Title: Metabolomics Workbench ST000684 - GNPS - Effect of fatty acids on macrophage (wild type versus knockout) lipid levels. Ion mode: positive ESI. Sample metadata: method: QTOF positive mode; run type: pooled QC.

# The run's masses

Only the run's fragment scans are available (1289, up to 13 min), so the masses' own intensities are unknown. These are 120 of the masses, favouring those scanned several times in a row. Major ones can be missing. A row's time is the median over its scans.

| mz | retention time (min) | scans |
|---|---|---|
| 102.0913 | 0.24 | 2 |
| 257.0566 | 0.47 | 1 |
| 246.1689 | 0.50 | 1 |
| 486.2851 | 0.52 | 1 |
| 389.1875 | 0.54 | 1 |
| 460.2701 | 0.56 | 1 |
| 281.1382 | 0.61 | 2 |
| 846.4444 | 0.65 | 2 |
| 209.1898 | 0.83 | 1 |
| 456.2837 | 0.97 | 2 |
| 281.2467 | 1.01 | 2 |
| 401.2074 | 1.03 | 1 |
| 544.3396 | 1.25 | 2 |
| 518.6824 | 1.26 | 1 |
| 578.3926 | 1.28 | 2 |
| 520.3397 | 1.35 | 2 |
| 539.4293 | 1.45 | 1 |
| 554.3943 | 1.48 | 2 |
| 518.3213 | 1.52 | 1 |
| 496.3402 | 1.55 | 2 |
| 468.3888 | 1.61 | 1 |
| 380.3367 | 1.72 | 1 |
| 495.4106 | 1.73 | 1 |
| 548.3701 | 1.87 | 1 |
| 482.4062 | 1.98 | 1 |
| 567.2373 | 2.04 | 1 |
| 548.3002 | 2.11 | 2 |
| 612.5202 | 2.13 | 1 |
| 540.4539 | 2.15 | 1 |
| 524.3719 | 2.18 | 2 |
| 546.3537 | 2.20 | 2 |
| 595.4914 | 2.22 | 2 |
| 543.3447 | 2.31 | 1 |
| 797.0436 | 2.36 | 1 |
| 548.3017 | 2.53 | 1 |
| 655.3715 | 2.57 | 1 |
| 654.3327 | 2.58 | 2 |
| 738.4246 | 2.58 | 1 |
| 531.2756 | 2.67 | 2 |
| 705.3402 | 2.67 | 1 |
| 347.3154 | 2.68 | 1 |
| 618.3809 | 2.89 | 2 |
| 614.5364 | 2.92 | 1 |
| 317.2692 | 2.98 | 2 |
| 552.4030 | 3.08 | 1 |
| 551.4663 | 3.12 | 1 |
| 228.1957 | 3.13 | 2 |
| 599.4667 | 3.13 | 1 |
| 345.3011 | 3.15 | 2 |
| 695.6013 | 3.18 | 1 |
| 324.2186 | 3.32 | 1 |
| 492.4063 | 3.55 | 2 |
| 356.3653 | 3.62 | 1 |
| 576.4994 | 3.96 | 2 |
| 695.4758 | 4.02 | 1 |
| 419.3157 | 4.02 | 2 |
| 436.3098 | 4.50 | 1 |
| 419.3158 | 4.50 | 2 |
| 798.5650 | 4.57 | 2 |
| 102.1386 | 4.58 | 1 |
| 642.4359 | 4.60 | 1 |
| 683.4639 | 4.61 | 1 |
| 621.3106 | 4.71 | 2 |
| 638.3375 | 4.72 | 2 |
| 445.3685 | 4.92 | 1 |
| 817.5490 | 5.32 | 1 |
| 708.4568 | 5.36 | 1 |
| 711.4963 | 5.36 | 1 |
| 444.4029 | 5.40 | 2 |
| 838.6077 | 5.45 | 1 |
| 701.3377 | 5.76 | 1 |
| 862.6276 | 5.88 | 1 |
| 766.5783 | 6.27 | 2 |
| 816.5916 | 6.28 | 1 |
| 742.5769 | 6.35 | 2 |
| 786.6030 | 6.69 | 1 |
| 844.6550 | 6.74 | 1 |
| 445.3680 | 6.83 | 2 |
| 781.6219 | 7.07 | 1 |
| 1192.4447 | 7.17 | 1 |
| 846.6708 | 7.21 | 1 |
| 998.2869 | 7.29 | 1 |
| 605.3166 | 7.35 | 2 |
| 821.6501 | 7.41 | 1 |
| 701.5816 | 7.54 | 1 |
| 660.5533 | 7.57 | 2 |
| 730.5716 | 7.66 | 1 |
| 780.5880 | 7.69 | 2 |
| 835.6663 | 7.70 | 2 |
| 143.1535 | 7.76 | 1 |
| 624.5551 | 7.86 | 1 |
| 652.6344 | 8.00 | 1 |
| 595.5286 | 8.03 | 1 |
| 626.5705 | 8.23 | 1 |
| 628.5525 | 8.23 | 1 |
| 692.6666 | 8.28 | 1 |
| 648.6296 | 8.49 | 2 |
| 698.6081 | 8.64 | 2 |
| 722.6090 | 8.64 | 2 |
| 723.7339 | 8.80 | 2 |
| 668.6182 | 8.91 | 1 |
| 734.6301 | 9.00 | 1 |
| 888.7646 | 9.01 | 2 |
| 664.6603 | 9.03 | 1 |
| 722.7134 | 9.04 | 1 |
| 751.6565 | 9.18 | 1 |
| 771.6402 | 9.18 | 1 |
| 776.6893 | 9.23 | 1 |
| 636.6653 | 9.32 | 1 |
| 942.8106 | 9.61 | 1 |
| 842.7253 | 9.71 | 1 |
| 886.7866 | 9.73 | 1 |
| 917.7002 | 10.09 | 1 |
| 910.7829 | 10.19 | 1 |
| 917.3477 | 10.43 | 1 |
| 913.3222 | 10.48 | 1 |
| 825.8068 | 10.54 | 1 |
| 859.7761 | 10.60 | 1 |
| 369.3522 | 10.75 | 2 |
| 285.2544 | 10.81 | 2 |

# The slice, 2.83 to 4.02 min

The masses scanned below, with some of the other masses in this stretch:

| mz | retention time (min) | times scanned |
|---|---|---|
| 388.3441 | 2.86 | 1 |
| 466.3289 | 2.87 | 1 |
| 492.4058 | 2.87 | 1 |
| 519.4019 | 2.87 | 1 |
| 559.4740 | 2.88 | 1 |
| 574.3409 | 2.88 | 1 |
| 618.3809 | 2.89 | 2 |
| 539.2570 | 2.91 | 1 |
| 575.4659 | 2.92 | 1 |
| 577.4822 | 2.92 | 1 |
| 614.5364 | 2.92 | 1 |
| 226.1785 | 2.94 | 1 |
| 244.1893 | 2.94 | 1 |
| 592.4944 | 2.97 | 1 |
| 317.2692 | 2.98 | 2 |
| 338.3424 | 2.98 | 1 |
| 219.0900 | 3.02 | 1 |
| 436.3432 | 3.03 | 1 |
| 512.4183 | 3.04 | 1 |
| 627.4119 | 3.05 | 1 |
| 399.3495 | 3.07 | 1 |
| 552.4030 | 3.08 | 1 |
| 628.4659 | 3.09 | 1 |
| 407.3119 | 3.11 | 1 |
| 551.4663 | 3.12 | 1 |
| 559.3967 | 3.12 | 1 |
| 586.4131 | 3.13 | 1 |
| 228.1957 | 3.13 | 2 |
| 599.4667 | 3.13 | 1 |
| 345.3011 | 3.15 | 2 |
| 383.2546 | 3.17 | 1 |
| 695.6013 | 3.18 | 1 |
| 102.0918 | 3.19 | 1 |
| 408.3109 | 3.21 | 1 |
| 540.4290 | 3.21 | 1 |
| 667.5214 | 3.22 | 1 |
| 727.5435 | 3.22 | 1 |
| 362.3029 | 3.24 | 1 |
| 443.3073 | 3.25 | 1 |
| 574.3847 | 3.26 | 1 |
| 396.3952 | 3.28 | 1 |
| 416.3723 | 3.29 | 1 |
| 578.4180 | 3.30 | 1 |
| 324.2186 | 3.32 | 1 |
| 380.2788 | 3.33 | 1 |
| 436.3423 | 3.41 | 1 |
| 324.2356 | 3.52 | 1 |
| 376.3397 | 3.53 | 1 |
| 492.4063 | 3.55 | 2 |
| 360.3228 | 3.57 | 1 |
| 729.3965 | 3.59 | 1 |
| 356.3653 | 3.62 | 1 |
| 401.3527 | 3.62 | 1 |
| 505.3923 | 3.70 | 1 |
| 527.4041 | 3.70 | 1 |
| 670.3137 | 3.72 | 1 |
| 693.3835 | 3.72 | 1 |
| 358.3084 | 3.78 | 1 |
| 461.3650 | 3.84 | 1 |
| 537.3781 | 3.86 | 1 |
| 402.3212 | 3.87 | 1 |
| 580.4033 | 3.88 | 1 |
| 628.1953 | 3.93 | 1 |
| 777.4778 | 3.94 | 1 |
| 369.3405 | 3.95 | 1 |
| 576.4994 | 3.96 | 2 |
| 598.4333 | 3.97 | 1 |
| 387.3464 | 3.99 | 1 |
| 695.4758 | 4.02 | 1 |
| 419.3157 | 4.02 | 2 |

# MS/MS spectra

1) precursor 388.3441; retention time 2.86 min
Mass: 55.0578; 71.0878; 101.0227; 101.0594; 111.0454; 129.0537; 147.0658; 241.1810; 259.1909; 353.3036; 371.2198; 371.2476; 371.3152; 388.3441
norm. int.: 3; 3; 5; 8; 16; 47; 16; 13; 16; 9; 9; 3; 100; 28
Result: [M+NH4]+ of C22H42O4, probably Di(2-ethylhexyl) adipate, CCCCC(CC)COC(=O)CCCCC(=O)OCC(CC)CCCC. Likely class: Fatty Acyls.
Peak assignments:
101.0227 = C4H5O3+
101.0594 = C5H9O2+
129.0537 = C6H9O3+
147.0658 = C6H11O4+
259.1909 = C14H27O4+
353.3036 = C22H41O3+
371.3152 = C22H43O4+
388.3441 = precursor
Chance of each structure for C22H42O4 [M+NH4]+:
0.83 Di(2-ethylhexyl) adipate, CCCCC(CC)COC(=O)CCCCC(=O)OCC(CC)CCCC
0.07 Dioctyl adipate, CCCCCCCCOC(=O)CCCCC(=O)OCCCCCCCC
0.10 none of these

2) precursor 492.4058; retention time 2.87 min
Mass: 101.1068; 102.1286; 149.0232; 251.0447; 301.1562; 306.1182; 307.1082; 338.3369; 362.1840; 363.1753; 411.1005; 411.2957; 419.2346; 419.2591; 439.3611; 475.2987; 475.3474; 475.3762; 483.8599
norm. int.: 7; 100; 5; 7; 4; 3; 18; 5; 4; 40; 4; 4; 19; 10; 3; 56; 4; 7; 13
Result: Low-mass fragments fit 102.1286 C6H16N+, 101.1068 C5H13N2+. No confident formula. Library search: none.

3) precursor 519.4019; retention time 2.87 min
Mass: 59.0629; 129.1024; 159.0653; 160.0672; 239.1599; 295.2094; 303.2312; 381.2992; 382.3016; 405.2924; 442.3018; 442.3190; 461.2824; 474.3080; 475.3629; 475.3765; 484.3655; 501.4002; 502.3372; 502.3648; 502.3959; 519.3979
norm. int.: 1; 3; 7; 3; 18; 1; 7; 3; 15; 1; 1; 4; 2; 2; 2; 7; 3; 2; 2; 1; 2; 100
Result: Neutral losses: H2O + NH3 to 484.3655. Low-mass fragments fit 129.1024 C6H13N2O+. No confident formula. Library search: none.

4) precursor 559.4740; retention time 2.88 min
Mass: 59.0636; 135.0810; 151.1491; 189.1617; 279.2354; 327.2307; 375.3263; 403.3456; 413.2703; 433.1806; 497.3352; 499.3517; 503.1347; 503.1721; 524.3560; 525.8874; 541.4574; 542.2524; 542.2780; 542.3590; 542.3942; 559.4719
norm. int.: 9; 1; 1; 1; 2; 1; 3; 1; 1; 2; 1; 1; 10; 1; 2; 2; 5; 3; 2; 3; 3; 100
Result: Low-mass fragments fit 135.0810 C9H11O+. No confident formula. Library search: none.

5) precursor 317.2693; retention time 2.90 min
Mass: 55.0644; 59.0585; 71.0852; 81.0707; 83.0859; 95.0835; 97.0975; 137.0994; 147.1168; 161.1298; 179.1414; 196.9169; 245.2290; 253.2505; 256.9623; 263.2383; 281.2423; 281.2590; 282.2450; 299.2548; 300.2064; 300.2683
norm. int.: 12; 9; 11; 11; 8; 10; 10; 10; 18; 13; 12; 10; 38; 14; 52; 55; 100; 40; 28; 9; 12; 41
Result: Ion formula C18H37O4+; adduct and structure open.

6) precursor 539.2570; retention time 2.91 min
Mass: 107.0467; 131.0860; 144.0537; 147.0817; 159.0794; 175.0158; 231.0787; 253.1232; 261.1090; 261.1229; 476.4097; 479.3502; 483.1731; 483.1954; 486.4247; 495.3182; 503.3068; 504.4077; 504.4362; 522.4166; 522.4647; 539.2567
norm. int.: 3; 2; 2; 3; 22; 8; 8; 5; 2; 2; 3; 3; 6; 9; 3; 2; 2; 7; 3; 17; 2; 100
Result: Neutral losses: C4H8 to 483.1954. Low-mass fragments fit 131.0860 C10H11+. No confident formula. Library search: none.

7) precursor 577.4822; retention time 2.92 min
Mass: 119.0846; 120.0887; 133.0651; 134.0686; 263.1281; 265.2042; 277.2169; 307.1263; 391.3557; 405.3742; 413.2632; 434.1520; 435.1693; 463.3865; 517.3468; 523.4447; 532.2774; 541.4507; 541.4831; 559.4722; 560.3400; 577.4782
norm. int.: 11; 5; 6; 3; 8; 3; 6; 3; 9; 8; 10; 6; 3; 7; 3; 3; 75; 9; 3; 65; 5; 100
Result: Neutral losses: H2O to 559.4722. Low-mass fragments fit 119.0846 C9H11+. No confident formula. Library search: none.

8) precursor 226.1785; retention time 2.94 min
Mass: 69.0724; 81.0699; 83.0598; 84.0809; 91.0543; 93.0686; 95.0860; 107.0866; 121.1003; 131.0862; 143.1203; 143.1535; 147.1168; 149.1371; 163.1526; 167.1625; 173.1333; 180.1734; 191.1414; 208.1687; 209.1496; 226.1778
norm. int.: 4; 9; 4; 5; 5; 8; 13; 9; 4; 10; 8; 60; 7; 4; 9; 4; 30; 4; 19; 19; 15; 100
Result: Neutral losses: H2O to 208.1687, H2O + NH3 to 191.1414. Low-mass fragments fit 121.1003 C9H13+, 84.0809 C5H10N+, 81.0699 C6H9+. No confident formula. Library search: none.

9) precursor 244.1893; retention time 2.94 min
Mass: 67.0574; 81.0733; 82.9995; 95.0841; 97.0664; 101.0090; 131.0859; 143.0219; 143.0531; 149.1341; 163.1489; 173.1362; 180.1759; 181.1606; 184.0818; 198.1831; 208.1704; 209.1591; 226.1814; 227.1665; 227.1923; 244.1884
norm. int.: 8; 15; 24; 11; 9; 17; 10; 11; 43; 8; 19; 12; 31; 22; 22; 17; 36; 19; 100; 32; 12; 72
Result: Neutral losses: CH2O2 to 198.1831. No confident formula. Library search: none.

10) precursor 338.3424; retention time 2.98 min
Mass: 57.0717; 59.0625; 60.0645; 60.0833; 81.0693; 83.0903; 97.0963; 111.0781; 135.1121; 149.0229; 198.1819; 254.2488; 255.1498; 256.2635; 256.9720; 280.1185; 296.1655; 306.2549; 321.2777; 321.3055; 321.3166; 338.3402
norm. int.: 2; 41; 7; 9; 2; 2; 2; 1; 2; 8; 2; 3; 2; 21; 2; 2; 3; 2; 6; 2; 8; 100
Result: Ion formula probably C22H44NO+. This scan alone may not settle the call.

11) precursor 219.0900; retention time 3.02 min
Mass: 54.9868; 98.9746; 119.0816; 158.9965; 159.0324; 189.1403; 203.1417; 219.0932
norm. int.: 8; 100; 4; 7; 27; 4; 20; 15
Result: Likely metal adduct ion.

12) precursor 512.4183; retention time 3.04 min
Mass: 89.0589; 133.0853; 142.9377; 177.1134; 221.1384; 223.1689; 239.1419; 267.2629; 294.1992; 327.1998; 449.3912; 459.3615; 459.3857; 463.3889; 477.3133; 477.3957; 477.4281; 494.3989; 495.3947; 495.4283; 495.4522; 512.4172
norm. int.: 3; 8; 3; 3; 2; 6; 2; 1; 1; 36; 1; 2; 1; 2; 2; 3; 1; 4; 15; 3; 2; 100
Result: Ion formula probably C26H58NO8+. This scan alone may not settle the call.
Peak assignments:
89.0589 = C4H9O2+
133.0853 = C6H13O3+
221.1384 = C10H21O5+
223.1689 = C14H23O2+
327.1998 = C14H31O8+
512.4172 = precursor
Chance of each structure for C26H54O8 [M+NH4]+:
0.18 Dodecylheptaglycol, CCCCCCCCCCCCOCCOCCOCCOCCOCCOCCOCCO
0.82 none of these

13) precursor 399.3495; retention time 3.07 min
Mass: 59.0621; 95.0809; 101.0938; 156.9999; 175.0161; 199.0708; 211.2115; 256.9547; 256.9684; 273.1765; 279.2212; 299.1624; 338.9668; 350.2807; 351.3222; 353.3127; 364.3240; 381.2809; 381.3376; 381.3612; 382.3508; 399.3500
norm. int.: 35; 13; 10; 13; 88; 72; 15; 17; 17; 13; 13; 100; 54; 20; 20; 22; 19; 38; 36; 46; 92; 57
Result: Neutral losses: H2O to 381.3376. No confident formula. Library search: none.

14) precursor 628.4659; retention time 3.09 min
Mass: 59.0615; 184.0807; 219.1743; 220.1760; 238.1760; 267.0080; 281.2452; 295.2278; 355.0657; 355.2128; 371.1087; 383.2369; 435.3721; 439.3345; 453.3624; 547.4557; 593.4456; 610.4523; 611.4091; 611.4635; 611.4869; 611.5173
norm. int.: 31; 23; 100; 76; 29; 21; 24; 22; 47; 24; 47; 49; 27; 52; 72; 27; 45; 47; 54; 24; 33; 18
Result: Neutral losses: H2O to 610.4523. No confident formula. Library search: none.

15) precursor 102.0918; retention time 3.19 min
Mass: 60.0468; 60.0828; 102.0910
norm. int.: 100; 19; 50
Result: Ion formula probably C5H12NO+.

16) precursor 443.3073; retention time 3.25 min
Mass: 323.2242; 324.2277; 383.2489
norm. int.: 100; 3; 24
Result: Ranked ion formulas (unconfirmed): C30H39N2O+, score 0.34. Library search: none.

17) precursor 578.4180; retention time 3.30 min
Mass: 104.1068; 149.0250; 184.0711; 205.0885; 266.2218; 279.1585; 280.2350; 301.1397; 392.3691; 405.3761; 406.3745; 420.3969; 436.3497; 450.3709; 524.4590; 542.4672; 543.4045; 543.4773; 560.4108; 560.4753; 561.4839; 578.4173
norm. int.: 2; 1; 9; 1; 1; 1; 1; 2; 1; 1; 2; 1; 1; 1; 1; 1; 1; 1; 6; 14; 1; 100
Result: Ion formula probably C30H61NO7P+. This scan alone may not settle the call.

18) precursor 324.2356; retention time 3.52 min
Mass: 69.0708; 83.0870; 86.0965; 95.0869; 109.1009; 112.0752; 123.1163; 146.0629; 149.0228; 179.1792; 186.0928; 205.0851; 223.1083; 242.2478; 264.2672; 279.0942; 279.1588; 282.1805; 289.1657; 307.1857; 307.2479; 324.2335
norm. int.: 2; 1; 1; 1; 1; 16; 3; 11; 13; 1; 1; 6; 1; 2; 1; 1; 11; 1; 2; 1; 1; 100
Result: Low-mass fragments fit 123.1163 C9H15+, 109.1009 C8H13+, 86.0965 C5H12N+. No confident formula. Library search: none.

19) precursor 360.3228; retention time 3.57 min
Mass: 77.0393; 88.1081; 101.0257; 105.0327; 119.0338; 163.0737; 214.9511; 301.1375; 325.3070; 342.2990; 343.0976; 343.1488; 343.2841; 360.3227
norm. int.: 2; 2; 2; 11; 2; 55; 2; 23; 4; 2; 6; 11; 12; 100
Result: Ion formula probably C22H43NNaO+. This ion alone may not settle the call.

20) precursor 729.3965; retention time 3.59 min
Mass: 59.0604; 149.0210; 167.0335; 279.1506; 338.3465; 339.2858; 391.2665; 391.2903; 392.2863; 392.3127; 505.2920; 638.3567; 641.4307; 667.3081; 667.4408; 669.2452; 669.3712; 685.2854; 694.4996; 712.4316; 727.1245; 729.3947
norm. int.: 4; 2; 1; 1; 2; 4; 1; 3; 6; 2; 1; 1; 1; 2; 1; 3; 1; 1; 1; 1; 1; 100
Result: Neutral losses: C2H4O2 to 669.3712. Low-mass fragments fit 59.0604 C2H7N2+. No confident formula. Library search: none.

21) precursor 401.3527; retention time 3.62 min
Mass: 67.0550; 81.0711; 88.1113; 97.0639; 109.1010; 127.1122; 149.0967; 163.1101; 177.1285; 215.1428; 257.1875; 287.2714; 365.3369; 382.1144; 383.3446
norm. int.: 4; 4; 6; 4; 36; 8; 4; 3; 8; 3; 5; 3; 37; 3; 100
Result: Low-mass fragments fit 127.1122 C8H15O+, 109.1010 C8H13+, 88.1113 C5H14N+. No confident formula. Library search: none.

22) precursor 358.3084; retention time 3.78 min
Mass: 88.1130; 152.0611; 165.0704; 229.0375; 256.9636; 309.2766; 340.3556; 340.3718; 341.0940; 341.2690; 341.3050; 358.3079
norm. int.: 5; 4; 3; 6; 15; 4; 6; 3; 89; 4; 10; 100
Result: Ion formula C22H41NNaO+; adduct and structure open. This ion alone may not settle the call.

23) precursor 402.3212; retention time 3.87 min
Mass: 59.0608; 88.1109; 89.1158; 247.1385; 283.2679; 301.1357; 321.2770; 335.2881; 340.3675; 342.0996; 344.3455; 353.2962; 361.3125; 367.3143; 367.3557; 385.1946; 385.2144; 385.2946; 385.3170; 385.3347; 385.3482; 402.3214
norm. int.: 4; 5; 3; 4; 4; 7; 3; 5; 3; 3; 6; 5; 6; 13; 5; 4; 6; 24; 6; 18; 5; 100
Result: Neutral losses: NH3 to 385.2946. Low-mass fragments fit 59.0608 C2H7N2+. No confident formula. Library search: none.

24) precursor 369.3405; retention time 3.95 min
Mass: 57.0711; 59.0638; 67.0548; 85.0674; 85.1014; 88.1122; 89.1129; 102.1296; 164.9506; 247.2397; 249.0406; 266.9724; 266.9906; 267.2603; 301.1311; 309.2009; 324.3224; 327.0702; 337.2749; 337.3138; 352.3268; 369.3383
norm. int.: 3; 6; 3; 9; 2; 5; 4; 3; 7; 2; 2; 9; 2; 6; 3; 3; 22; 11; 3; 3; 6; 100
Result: Neutral losses: CH4O to 337.3138. Low-mass fragments fit 88.1122 C5H14N+, 85.1014 C6H13+, 67.0548 C5H7+. No confident formula. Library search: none.

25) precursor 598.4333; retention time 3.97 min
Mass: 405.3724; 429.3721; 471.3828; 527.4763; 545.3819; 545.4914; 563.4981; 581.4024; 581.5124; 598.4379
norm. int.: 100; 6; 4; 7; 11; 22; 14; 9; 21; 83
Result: Ranked ion formulas (unconfirmed): C33H60NO8+, score 0.35. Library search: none.

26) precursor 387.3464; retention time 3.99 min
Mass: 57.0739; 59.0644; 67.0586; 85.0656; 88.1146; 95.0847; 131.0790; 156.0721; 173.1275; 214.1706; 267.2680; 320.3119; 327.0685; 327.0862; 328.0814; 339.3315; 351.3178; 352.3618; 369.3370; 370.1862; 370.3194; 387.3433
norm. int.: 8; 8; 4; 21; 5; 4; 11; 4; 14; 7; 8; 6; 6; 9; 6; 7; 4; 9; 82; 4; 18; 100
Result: Ranked ion formulas (unconfirmed): C23H47O4+, score 0.78. The first would be C23H46O4 as [M+H]+. Assuming C23H47O4+: assigned ions: 369.3370 C23H45O3+, 267.2680 C18H35O+, 95.0847 C7H11+, 85.0656 C5H9O+. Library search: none.

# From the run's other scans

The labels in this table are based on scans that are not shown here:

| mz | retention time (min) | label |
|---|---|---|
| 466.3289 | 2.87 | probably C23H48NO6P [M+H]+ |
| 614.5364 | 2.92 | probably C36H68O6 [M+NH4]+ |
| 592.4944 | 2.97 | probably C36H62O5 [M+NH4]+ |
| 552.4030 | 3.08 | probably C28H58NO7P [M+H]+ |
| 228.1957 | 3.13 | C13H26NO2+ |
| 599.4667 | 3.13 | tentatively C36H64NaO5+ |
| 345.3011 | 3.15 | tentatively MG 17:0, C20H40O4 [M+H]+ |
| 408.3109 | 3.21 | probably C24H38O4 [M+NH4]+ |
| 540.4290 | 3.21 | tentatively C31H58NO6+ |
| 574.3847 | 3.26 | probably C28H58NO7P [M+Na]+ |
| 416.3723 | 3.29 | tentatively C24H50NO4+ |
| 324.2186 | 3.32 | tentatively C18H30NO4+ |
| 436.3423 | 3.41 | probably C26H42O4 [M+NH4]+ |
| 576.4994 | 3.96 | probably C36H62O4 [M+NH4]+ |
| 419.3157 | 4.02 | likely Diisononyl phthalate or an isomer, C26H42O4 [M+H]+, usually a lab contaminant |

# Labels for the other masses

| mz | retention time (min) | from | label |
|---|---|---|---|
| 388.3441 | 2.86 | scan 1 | likely Di(2-ethylhexyl) adipate, C22H42O4 [M+NH4]+, usually a lab contaminant |
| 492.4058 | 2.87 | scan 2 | unlabelled |
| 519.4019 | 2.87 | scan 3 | unlabelled |
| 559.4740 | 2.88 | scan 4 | unlabelled |
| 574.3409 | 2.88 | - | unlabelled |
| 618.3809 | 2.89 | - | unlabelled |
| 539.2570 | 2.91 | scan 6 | unlabelled |
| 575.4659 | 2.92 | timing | probably [M+H]+ of the molecule that gives 592.4944 (C36H62O5) |
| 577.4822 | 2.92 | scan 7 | unlabelled |
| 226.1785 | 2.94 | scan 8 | unlabelled |
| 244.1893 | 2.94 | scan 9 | unlabelled |
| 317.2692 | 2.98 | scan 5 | probably C18H37O4+ |
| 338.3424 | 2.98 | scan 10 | tentatively C22H44NO+ |
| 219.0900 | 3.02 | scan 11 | probably a metal adduct ion |
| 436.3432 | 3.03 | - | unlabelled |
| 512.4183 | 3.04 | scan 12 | tentatively C26H58NO8+ |
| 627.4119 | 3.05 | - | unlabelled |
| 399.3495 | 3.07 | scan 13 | unlabelled |
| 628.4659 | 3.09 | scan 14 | unlabelled |
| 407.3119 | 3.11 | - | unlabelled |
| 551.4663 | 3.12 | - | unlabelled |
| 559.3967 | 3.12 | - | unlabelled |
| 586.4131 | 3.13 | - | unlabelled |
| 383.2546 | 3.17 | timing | probably [M+K]+ of the molecule that gives 345.3011 (tentatively MG 17:0) |
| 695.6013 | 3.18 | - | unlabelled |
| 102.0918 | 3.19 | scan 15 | tentatively C5H12NO+ |
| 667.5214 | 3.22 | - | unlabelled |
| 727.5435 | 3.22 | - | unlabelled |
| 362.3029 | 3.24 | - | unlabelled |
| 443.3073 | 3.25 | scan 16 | unlabelled |
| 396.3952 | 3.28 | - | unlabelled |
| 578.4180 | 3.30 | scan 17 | tentatively C30H61NO7P+ |
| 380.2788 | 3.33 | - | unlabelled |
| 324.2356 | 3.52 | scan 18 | unlabelled |
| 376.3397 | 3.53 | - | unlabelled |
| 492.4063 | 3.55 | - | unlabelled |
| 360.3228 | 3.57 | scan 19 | tentatively C22H43NNaO+ |
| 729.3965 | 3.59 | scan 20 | unlabelled |
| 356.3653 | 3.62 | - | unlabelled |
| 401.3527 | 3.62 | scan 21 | unlabelled |
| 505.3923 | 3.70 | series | probably a PEG-type polymer or detergent, one of a series with steps of C2H4O |
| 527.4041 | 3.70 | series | probably a PEG-type polymer or detergent, one of a series with steps of C2H4O |
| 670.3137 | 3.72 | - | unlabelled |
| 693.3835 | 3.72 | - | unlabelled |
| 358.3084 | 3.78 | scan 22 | probably C22H41NNaO+ |
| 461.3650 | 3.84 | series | probably a PEG-type polymer or detergent, one of a series with steps of C2H4O |
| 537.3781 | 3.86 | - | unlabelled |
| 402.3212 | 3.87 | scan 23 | unlabelled |
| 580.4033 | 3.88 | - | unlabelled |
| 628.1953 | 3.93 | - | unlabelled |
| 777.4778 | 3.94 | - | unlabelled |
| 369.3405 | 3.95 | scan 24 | unlabelled |
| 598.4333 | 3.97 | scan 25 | unlabelled |
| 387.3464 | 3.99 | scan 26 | unlabelled |
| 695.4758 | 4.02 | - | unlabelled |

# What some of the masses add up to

- At 2.97 min, 2 masses probably come from one molecule, C36H62O5: 592.4944 [M+NH4]+ and 575.4659 [M+H]+.
- At 3.15 min, 2 masses probably come from one molecule, tentatively MG 17:0 (C20H40O4): 345.3011 [M+H]+ and 383.2546 [M+K]+.